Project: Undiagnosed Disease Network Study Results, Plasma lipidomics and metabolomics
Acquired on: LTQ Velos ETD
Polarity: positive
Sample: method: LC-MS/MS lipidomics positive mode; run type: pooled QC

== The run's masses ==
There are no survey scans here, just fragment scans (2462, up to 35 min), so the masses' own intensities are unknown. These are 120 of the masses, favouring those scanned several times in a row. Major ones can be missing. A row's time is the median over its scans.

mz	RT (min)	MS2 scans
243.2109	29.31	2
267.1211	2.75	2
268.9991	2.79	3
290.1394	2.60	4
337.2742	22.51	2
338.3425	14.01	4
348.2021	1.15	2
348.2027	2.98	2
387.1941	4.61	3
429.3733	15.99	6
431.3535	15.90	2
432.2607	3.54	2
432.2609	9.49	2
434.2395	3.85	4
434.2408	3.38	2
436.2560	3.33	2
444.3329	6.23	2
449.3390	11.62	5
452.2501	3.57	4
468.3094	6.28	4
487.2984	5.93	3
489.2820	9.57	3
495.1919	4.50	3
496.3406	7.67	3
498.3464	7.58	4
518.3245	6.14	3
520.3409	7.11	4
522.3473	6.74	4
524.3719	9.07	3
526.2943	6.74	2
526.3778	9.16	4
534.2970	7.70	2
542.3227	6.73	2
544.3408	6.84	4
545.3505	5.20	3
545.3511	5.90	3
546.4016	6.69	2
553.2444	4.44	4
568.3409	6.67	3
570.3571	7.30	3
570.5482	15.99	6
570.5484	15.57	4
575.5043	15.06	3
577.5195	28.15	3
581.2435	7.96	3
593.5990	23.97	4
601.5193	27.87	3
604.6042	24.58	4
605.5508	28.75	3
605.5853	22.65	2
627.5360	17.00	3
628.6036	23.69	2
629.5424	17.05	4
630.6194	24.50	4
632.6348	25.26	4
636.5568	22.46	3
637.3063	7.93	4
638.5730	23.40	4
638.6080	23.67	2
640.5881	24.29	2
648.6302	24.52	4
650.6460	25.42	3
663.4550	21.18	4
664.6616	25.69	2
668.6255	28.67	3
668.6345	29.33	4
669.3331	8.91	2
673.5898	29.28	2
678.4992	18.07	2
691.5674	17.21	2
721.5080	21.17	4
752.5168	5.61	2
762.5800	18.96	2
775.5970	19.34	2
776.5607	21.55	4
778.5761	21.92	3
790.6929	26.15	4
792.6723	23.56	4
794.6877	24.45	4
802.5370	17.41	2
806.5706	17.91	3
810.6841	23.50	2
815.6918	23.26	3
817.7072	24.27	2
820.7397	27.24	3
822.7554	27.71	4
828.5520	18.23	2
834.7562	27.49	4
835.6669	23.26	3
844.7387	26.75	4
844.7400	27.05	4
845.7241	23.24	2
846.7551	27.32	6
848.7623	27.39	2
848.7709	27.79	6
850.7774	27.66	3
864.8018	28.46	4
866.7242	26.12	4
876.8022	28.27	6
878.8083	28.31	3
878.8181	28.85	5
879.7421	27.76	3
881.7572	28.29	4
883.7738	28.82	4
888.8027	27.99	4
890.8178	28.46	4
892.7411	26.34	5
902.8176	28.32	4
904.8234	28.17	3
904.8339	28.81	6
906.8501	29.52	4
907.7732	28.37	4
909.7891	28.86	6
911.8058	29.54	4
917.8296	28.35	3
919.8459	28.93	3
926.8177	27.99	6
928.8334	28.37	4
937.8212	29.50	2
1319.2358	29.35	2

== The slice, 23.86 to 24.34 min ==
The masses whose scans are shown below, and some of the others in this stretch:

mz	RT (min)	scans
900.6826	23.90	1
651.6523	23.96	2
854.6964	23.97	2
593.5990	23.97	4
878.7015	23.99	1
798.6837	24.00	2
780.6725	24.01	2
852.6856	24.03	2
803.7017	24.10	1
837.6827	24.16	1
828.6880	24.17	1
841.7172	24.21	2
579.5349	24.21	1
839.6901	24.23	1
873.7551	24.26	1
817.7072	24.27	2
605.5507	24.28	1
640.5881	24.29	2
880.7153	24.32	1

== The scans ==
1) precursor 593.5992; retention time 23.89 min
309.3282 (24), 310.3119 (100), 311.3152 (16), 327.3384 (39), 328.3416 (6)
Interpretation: [M+H]+ of C38H76N2O2; probably CCCCCCCCCCCCCCCCCC(=O)NCCNC(=O)CCCCCCCCCCCCCCCCC or a near isomer. Likely class: Fatty Acyls.
Peak formulas, by exact mass:
309.3282 C20H41N2+
310.3119 C20H40NO+
327.3384 C20H43N2O+

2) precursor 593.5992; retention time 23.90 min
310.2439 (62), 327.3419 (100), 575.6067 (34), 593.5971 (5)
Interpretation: Ion formula probably C38H77N2O2+. Some main peaks are unassigned, so the spectrum may be mixed.

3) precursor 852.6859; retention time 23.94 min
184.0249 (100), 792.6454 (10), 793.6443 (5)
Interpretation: Ion formula probably C50H95NO7P+. A better scan would help confirm this.

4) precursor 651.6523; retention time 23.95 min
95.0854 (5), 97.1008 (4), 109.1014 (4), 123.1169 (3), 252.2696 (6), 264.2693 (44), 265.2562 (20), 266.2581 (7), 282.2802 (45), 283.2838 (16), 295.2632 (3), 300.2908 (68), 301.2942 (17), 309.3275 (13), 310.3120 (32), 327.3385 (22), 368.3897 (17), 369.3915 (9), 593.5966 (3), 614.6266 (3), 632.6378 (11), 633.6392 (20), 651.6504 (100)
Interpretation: Reads as inorganic or metal-containing ion. A better scan would help confirm this.

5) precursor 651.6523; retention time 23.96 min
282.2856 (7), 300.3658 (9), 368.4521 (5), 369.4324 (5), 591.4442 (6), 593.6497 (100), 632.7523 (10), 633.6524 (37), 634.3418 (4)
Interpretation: Reads as inorganic or metal-containing ion. A better scan would help confirm this.

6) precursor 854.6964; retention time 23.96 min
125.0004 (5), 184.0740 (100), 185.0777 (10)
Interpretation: C50H97NO7P+; most likely C50H96NO7P as [M+H]+. No structure assigned.
Peak formulas, by exact mass:
125.0004 C2H6O4P+
184.0740 C5H15NO4P+

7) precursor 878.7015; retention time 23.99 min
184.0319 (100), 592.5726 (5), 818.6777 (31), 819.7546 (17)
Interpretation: Likely the lipid PC O-44:5 (C52H96NO7P, [M+H]+). A better scan would help confirm this.
Peak formulas, by exact mass:
818.6777 C50H93NO5P+

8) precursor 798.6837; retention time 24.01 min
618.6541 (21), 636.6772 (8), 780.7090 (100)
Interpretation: Ion formula C47H92NO8+; adduct and structure open. A better scan would help confirm this. Some main peaks are unassigned, so the spectrum may be mixed.

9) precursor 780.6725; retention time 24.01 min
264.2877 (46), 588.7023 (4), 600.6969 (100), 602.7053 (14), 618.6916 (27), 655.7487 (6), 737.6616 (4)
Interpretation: Ion formula C47H90NO7+; adduct and structure open. A better scan would help confirm this. Some main peaks are unassigned, so the spectrum may be mixed.

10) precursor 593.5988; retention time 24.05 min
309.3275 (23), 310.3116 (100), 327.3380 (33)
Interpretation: [M+H]+ of C38H76N2O2; probably CCCCCCCCCCCCCCCCCC(=O)NCCNC(=O)CCCCCCCCCCCCCCCCC or a near isomer. Likely class: Fatty Acyls.
Peak formulas, by exact mass:
309.3275 C20H41N2+
310.3116 C20H40NO+
327.3380 C20H43N2O+

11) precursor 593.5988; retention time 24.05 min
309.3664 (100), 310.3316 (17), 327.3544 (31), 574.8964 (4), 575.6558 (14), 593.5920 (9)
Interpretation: Ion formula probably C38H77N2O2+. A better scan would help confirm this. Some main peaks are unassigned, so the spectrum may be mixed.

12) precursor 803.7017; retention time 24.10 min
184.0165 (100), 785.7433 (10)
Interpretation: Tentatively the lipid SM 41:0;O2 (C46H95N2O6P, [M+H]+).
Peak formulas, by exact mass:
184.0165 C7H7NO3P+

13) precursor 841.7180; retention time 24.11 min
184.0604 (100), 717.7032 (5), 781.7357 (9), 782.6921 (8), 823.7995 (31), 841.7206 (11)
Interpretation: Ion formula probably C49H98N2O6P+. A better scan would help confirm this.

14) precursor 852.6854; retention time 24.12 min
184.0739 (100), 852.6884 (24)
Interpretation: C50H95NO7P+; most likely C50H94NO7P as [M+H]+. No structure assigned. Likely class: Glycerophospholipids.
Peak formulas, by exact mass:
184.0739 C5H15NO4P+
852.6884 C50H95NO7P+ precursor

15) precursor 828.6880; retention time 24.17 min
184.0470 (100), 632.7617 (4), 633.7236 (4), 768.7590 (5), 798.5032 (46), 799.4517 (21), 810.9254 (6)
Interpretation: Ion formula probably C48H95NO7P+. A better scan would help confirm this. Some main peaks are unassigned, so the spectrum may be mixed.

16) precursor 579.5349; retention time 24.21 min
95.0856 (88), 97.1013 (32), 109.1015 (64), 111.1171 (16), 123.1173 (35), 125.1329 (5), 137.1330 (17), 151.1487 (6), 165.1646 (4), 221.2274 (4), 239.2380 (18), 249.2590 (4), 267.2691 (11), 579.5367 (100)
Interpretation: Ion formula probably C37H71O4+.
Peak formulas, by exact mass:
95.0856 C7H11+
97.1013 C7H13+
109.1015 C8H13+
111.1171 C8H15+
123.1173 C9H15+
125.1329 C9H17+
137.1330 C10H17+
151.1487 C11H19+
165.1646 C12H21+
221.2274 C16H29+
239.2380 C16H31O+
249.2590 C18H33+
267.2691 C18H35O+
579.5367 C37H71O4+ precursor

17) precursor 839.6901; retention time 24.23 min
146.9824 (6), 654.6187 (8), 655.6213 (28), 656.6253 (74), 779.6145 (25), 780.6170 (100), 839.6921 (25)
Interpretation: Ion formula probably C47H95N2NaO6P+. What was isolated is the M+2 isotope of that ion.

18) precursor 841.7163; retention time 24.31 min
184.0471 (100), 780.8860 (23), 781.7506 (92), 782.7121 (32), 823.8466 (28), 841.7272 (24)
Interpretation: Ion formula probably C49H98N2O6P+. A better scan would help confirm this.

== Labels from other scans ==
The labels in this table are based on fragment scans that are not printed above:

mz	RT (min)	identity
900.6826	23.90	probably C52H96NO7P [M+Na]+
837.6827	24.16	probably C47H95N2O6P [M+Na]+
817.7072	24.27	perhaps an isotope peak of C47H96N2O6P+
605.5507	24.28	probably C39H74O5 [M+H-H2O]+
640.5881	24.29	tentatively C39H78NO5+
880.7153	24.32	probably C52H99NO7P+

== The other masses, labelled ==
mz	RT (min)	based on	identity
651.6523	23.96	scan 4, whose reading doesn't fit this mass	unknown
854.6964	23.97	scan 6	probably C50H96NO7P [M+H]+
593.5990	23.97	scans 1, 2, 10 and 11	likely CCCCCCCCCCCCCCCCCC(=O)NCCNC(=O)CCCCCCCCCCCCCCCCC or an isomer, C38H76N2O2 [M+H]+, usually a lab contaminant
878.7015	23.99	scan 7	likely PC O-44:5, C52H96NO7P [M+H]+
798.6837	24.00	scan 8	probably C47H92NO8+ (the spectrum may be mixed)
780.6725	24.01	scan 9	probably C47H90NO7+ (the spectrum may be mixed)
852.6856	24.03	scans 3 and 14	probably C50H94NO7P [M+H]+
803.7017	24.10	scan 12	tentatively SM 41:0;O2, C46H95N2O6P [M+H]+
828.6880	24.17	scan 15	tentatively C48H95NO7P+ (the spectrum may be mixed)
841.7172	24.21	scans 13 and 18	tentatively C49H98N2O6P+
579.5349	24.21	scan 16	tentatively C37H71O4+
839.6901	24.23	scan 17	perhaps an isotope peak of C47H95N2NaO6P+
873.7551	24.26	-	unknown